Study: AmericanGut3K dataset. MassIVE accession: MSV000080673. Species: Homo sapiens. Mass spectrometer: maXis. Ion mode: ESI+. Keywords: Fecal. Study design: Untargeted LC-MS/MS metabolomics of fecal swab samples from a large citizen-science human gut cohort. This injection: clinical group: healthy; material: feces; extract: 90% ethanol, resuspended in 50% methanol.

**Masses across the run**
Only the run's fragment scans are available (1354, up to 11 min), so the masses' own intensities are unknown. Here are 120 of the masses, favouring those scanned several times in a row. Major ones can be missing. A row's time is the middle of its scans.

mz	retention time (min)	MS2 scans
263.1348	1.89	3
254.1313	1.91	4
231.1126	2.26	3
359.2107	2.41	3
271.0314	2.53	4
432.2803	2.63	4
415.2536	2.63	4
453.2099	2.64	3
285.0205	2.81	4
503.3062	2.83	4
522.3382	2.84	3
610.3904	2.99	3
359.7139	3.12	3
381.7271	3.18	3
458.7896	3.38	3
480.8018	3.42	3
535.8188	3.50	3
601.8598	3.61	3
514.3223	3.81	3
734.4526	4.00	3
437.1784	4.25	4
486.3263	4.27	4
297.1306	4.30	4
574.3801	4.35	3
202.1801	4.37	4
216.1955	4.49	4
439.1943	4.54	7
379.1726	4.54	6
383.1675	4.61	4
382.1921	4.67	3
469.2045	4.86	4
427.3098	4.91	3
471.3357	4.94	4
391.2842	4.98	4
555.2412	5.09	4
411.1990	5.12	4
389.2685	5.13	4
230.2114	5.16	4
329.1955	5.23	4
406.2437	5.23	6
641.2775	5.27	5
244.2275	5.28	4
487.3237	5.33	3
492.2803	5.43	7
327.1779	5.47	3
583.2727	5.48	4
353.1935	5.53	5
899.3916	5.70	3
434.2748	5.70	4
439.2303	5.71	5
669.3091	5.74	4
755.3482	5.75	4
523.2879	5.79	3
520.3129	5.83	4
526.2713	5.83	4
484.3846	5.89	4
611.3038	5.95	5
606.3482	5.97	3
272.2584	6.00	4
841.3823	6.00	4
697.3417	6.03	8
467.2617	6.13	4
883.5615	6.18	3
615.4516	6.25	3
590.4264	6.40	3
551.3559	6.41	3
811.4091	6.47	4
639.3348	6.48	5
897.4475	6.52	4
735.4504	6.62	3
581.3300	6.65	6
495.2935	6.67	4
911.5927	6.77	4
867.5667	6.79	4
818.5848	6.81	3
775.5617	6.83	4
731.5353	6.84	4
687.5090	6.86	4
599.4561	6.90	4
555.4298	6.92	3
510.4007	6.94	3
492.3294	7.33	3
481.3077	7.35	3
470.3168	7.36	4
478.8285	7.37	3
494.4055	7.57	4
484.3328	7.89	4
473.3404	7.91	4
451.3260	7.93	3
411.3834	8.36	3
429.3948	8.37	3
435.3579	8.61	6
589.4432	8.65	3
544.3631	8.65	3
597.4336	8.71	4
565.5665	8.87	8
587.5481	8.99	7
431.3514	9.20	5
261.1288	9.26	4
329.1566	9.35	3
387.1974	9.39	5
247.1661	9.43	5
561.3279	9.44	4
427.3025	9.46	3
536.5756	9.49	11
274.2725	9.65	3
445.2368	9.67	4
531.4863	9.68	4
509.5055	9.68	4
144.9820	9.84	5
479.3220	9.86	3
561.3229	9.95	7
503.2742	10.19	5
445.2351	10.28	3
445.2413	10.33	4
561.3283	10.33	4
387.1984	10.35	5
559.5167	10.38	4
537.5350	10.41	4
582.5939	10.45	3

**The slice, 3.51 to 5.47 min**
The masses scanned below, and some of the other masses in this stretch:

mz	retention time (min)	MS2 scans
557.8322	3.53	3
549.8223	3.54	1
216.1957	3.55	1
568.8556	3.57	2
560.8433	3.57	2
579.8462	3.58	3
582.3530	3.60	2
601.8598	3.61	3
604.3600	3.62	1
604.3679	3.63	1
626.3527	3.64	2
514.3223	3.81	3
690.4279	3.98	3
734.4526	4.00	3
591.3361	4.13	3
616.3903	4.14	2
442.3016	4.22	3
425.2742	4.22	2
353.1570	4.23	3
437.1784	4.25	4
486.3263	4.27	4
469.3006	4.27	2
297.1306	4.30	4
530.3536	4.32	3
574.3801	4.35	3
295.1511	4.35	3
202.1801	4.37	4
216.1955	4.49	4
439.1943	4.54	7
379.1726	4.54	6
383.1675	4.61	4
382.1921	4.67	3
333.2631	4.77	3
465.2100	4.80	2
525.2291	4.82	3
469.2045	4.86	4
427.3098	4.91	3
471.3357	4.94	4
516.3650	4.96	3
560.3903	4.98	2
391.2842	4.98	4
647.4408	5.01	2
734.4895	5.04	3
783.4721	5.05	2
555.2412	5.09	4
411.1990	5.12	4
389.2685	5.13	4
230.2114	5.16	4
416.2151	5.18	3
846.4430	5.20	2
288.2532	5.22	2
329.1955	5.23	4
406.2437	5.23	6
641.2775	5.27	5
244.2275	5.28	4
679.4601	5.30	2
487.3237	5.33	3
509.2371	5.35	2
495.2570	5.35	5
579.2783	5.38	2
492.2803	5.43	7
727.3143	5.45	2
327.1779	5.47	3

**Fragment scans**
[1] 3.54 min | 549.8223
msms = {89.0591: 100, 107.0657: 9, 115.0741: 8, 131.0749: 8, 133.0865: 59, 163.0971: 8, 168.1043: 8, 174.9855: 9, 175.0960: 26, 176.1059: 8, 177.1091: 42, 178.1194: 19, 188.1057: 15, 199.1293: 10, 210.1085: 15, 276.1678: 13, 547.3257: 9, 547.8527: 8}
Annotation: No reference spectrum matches. No formula scored well. Small ions: 133.0865 C6H13O3+, 89.0591 C4H9O2+. Possible markers: 133.0865 (polyethylene glycol unit), 89.0591 (polyethylene glycol unit).

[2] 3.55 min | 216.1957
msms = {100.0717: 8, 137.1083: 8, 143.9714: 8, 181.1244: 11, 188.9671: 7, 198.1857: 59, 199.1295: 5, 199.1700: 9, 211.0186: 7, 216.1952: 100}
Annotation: Ion C12H26NO2+, likely [M+H]+ of C12H25NO2; structure open. (p = 0.77).
Peak assignments:
  198.1857 = C12H24NO+ (H2O lost)
  199.1700 = C12H23O2+ (NH3 lost)
  216.1952 = precursor
Candidates for C12H25NO2 [M+H]+, with the chance of each:
  0.09 4-hydroxy-N-(5-methylhexyl)pentanamide, CC(C)CCCCNC(=O)CCC(C)O
  0.91 not listed

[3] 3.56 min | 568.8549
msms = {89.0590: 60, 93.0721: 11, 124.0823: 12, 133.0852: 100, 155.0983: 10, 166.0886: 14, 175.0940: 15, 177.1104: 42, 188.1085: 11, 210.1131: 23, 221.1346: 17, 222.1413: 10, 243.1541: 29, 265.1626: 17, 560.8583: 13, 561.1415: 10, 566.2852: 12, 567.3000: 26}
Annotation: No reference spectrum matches. No formula scored well. Small ions: 89.0590 C4H9O2+. Possible markers: 89.0590 (polyethylene glycol unit).

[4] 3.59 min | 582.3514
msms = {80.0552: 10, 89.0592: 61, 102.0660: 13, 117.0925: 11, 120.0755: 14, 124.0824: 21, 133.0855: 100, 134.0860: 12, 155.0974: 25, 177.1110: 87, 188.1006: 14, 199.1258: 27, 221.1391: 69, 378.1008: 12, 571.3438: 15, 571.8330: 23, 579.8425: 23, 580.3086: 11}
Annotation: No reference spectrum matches. No formula scored well. Small ions: 89.0592 C4H9O2+. Possible markers: 89.0592 (polyethylene glycol unit).

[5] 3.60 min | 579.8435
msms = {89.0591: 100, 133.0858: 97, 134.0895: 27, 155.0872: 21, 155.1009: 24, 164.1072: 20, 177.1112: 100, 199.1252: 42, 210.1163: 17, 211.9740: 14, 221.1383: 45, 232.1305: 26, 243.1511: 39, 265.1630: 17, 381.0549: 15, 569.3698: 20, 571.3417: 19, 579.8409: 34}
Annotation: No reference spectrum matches. No formula scored well. Small ions: 164.1072 C10H14NO+, 89.0591 C4H9O2+. Possible markers: 89.0591 (polyethylene glycol unit).

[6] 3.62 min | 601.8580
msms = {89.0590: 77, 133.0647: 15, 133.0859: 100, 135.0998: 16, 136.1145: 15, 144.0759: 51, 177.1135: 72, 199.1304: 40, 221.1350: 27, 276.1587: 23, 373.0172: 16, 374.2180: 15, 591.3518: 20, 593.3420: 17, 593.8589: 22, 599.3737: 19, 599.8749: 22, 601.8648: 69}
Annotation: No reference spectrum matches. No formula scored well. Small ions: 144.0759 C5H10N3O2+, 133.0859 C6H13O3+, 89.0590 C4H9O2+. Possible markers: 133.0859 (polyethylene glycol unit), 89.0590 (polyethylene glycol unit).

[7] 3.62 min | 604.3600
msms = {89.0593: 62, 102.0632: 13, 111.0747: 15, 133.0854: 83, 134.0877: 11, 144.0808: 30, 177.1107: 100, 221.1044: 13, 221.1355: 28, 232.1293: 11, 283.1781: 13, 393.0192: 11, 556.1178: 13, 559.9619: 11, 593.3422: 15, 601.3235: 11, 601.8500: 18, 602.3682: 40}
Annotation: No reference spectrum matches. No formula scored well. Small ions: 144.0808 C10H10N+, 89.0593 C4H9O2+. Possible markers: 89.0593 (polyethylene glycol unit).

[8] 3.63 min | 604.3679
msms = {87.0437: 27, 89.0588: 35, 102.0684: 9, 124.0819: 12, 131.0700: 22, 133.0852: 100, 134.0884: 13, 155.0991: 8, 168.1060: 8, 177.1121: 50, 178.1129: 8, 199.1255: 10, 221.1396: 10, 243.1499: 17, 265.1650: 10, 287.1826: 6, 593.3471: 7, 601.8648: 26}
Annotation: Tentative composition C30H54NO11+. This scan alone may not settle the call. (p = 0.89).
Peak assignments:
  87.0437 = C4H7O2+
  89.0588 = C4H9O2+
  131.0700 = C6H11O3+
  133.0852 = C6H13O3+
  177.1121 = C8H17O4+
  221.1396 = C13H19NO2+•
  265.1650 = C12H25O6+

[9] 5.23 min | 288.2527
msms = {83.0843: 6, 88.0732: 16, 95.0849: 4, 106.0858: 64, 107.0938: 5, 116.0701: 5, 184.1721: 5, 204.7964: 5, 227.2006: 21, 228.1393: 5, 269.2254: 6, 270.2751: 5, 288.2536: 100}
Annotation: Lauryl diethanolamide, CCCCCCCCCCCC(=O)N(CCO)CCO or a close isomer (C16H33NO3, [M+H]+). (p = 0.95).
Peak assignments:
  83.0843 = C6H11+
  95.0849 = C7H11+
  106.0858 = C4H12NO2+ (C12H22O lost)
  116.0701 = C5H10NO2+ (C11H24O lost)
  227.2006 = C14H27O2+ (C2H7NO lost)
  288.2536 = precursor
Candidates for C16H33NO3 [M+H]+, with the chance of each:
  0.15 Lauryl diethanolamide, CCCCCCCCCCCC(=O)N(CCO)CCO
  0.85 not listed

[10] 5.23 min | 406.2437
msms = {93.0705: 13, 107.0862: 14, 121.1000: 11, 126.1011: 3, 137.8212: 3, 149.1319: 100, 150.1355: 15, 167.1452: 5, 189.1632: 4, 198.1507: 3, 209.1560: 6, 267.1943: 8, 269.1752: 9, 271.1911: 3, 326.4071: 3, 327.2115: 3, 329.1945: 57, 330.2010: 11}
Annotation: Ion C19H36NO8+, likely [M+NH4]+ of C19H32O8; structure open. (p = 0.96). Likely class: Carboxylic acids and derivatives.
Peak assignments:
  93.0705 = C7H9+
  107.0862 = C8H11+
  121.1000 = C9H13+
  149.1319 = C11H17+
  267.1943 = C16H27O3+ (C3H9NO5 lost)
  269.1752 = C15H25O4+ (C4H11NO4 lost)
  329.1945 = C17H29O6+ (C2H7NO2 lost)

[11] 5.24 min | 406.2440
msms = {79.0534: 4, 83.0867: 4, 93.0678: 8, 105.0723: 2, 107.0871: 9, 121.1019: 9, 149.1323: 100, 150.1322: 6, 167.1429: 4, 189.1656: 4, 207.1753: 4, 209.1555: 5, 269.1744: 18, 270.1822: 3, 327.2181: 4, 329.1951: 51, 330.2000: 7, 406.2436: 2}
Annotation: Ion C19H36NO8+, likely [M+NH4]+ of C19H32O8; structure open. (p = 0.97). Likely class: Carboxylic acids and derivatives.
Peak assignments:
  121.1019 = C9H13+
  149.1323 = C11H17+
  269.1744 = C15H25O4+ (C4H11NO4 lost)
  329.1951 = C17H29O6+ (C2H7NO2 lost)
  406.2436 = precursor

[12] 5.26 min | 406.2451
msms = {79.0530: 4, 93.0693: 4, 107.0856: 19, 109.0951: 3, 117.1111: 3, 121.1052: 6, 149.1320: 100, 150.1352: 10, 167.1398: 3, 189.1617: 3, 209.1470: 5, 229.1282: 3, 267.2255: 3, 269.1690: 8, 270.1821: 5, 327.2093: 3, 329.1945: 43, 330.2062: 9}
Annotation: Ion C19H36NO8+, likely [M+NH4]+ of C19H32O8; structure open. (p = 0.96). Likely class: Carboxylic acids and derivatives.
Peak assignments:
  93.0693 = C7H9+
  107.0856 = C8H11+
  149.1320 = C11H17+
  329.1945 = C17H29O6+ (C2H7NO2 lost)

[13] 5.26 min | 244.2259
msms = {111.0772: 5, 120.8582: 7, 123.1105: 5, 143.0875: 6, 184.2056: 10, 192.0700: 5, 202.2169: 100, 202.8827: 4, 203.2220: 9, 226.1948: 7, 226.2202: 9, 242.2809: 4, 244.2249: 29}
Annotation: Ion C14H30NO2+, likely [M+H]+ of C14H29NO2; structure open. This scan alone may not settle the call. (p = 0.81).
Peak assignments:
  184.2056 = C12H26N+ (C2H4O2 lost)
  202.2169 = C12H28NO+ (C2H2O lost)
  244.2249 = precursor
Candidates for C14H29NO2 [M+H]+, with the chance of each:
  0.31 N-lauroylethanolamine, CCCCCCCCCCCC(=O)NCCO
  0.69 not listed

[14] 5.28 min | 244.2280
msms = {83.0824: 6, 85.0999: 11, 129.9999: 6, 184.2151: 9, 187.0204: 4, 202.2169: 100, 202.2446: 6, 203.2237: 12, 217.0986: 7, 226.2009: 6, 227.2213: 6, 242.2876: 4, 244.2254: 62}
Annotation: Tentatively N-lauroylethanolamine, CCCCCCCCCCCC(=O)NCCO or a related isomer (C14H29NO2, [M+H]+). This scan alone may not settle the call. (p = 0.57).
Peak assignments:
  202.2169 = C12H28NO+ (C2H2O lost)
  244.2254 = precursor
Candidates for C14H29NO2 [M+H]+, with the chance of each:
  0.40 N-lauroylethanolamine, CCCCCCCCCCCC(=O)NCCO
  0.60 not listed

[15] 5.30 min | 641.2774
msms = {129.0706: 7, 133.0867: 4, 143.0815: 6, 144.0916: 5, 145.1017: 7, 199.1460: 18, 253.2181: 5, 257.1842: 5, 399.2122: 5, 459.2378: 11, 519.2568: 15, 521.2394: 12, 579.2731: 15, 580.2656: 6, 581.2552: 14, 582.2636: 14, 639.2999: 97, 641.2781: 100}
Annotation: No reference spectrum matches. No formula scored well. Neutral losses: C2H4O2 to 581.2552. Small ions: 145.1017 C11H13+, 129.0706 C10H9+.

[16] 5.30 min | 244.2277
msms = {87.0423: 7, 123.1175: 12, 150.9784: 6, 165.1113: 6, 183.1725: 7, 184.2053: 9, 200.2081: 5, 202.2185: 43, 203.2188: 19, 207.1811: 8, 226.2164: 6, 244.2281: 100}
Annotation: The ion is C14H30NO2+. This scan alone may not settle the call.

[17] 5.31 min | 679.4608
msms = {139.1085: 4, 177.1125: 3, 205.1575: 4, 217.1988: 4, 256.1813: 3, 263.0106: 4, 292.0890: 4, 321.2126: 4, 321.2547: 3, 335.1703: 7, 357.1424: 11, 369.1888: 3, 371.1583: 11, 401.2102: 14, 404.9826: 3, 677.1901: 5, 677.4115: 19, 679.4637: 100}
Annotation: Tentative composition C33H68NaO12+. Another ion of the same compound would help confirm this.

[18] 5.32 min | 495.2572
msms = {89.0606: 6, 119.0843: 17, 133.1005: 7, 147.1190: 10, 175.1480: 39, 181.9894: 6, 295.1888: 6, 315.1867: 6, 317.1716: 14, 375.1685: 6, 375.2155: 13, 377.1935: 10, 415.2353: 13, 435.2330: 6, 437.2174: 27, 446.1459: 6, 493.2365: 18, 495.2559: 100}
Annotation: Tentative composition C24H40NaO9+. This scan alone may not settle the call.

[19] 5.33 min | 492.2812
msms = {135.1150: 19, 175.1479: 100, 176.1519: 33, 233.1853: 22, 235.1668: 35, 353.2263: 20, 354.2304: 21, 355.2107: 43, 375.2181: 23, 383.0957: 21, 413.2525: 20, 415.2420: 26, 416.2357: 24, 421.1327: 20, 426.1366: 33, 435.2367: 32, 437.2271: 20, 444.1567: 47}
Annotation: The ion is C23H42NO10+. This scan alone may not settle the call. Much of the strong signal is not assigned to this ion.

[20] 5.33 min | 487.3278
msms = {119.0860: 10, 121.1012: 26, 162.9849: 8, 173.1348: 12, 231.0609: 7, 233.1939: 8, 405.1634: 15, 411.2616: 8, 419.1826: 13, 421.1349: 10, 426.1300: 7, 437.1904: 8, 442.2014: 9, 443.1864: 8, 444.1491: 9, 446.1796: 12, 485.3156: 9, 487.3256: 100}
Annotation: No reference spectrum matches. No formula scored well. Small ions: 121.1012 C9H13+, 119.0860 C9H11+.

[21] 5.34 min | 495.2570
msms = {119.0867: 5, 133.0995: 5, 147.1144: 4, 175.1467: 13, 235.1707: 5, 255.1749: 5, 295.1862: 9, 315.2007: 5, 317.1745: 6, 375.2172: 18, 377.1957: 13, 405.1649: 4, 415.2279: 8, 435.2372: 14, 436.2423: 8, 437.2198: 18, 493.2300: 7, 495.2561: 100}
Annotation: Tentative composition C24H40NaO9+. This scan alone may not settle the call. (p = 0.80).
Peak assignments:
  175.1467 = C13H19+
  255.1749 = C18H23O+
  295.1862 = C15H28NaO4+
  375.2172 = C22H31O5+
  377.1957 = C21H29O6+
  415.2279 = C19H36NaO8+ (C5H4O lost)
  495.2561 = precursor

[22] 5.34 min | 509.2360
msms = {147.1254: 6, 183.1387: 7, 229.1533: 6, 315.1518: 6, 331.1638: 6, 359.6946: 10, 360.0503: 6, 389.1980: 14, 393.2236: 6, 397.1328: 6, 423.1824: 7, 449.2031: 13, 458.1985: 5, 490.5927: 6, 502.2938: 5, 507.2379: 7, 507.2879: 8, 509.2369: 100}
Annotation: Tentative composition C24H38NaO10+. This scan alone may not settle the call.

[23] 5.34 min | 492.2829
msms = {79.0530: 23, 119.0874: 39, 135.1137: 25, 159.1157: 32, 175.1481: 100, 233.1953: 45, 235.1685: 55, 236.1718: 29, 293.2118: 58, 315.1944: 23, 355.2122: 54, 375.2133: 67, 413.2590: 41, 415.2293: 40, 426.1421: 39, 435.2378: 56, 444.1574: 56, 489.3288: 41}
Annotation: Tentative composition C23H42NO10+. This scan alone may not settle the call.

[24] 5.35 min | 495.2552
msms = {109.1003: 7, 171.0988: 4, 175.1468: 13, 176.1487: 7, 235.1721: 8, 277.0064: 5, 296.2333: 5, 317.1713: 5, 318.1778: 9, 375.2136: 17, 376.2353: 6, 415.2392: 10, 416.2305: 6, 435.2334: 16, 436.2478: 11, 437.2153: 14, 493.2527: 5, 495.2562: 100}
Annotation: Tentative composition C24H40NaO9+. This scan alone may not settle the call.

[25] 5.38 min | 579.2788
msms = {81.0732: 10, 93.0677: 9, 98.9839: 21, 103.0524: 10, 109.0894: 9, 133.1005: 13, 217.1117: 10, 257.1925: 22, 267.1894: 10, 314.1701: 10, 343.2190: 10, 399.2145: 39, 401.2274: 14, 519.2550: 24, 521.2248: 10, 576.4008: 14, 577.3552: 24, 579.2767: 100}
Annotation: Tentative composition C28H44NaO11+. This scan alone may not settle the call.

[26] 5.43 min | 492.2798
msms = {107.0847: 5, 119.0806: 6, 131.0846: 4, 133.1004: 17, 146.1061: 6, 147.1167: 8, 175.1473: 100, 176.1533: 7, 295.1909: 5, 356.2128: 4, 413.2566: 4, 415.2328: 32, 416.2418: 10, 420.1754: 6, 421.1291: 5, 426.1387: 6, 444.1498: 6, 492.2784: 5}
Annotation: Ion C23H42NO10+, likely [M+NH4]+ of C23H38O10; structure open. (p = 0.82). Likely class: Carboxylic acids and derivatives.
Peak assignments:
  107.0847 = C8H11+
  131.0846 = C10H11+
  133.1004 = C10H13+
  147.1167 = C11H15+
  175.1473 = C13H19+
  295.1909 = C17H27O4+ (C6H15NO6 lost)
  415.2328 = C21H35O8+ (C2H7NO2 lost)
  492.2784 = precursor
Candidates for C23H38O10 [M+NH4]+, with the chance of each:
  0.09 (4,6,7,9-tetraacetyloxy-5-propyldecan-2-yl) acetate, CCCC(C(CC(C)OC(C)=O)OC(C)=O)C(OC(C)=O)C(CC(C)OC(C)=O)OC(C)=O
  0.05 CCCC(CC(CC(CC(CC(C)OC(C)=O)OC(C)=O)OC(C)=O)OC(C)=O)OC(C)=O (in silico)
  0.86 not listed

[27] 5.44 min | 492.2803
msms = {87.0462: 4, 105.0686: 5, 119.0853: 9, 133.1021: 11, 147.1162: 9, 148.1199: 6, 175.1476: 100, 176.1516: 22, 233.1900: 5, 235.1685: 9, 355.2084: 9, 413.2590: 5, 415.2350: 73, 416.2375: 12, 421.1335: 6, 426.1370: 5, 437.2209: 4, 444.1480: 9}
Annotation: The ion is C23H42NO10+. This scan alone may not settle the call.

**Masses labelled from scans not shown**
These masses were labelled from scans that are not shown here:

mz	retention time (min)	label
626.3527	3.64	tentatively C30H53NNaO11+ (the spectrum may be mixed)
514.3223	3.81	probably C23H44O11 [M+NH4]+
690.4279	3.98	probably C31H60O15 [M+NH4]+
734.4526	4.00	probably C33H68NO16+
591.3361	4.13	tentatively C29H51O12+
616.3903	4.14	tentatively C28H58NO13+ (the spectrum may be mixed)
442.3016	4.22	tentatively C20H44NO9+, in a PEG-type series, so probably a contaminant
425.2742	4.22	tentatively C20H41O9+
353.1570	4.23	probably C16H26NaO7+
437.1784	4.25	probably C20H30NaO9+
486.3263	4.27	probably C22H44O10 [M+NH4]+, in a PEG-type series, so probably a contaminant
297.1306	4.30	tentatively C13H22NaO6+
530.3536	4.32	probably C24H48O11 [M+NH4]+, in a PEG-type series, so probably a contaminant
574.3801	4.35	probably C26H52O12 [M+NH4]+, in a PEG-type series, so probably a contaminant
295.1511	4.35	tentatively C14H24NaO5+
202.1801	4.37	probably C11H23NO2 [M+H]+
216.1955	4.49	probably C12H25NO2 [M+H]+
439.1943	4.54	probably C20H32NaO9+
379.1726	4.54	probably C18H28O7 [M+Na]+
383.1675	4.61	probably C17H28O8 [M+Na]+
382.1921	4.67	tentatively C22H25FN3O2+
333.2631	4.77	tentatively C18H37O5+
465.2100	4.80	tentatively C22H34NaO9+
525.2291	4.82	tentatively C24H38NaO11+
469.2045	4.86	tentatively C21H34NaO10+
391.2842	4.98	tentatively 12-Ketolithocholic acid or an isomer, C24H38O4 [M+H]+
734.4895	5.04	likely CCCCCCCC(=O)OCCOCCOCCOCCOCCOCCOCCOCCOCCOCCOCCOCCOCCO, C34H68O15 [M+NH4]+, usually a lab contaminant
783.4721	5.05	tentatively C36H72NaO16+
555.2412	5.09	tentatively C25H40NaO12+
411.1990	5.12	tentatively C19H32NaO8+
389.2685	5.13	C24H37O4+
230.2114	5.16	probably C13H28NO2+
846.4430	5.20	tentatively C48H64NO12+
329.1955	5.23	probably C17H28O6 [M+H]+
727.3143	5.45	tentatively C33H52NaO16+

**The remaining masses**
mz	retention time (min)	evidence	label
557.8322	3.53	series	probably a PEG-type polymer or detergent, one of a series with steps of C2H4O
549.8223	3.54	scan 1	unknown
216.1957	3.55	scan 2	probably C12H25NO2 [M+H]+
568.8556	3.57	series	probably a PEG-type polymer or detergent, one of a series with steps of C2H4O
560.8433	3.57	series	probably a PEG-type polymer or detergent, one of a series with steps of C2H4O
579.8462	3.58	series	probably a PEG-type polymer or detergent, one of a series with steps of C2H4O
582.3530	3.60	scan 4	unknown
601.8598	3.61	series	probably a PEG-type polymer or detergent, one of a series with steps of C2H4O
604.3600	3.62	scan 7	unknown
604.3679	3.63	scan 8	tentatively C30H54NO11+
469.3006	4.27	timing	probably [M+H]+ of the molecule that gives 486.3263 (C22H44O10), in a PEG-type series, so probably a contaminant
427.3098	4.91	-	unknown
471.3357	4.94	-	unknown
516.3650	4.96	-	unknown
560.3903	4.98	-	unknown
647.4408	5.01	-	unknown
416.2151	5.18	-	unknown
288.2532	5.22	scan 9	Lauryl diethanolamide or an isomer, C16H33NO3 [M+H]+, usually a lab contaminant
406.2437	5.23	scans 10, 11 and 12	probably C19H32O8 [M+NH4]+
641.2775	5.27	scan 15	unknown
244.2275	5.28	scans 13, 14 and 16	tentatively N-lauroylethanolamine or an isomer, C14H29NO2 [M+H]+
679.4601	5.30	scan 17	tentatively C33H68NaO12+
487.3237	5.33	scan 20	unknown
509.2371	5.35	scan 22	tentatively C24H38NaO10+
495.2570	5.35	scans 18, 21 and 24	tentatively C24H40NaO9+
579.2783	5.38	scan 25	tentatively C28H44NaO11+
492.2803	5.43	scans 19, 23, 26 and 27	probably C23H38O10 [M+NH4]+
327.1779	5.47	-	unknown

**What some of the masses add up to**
- At 4.27 min, 2 masses probably come from one molecule, C22H44O10, in a PEG-type series, so probably a contaminant: 486.3263 [M+NH4]+ and 469.3006 [M+H]+.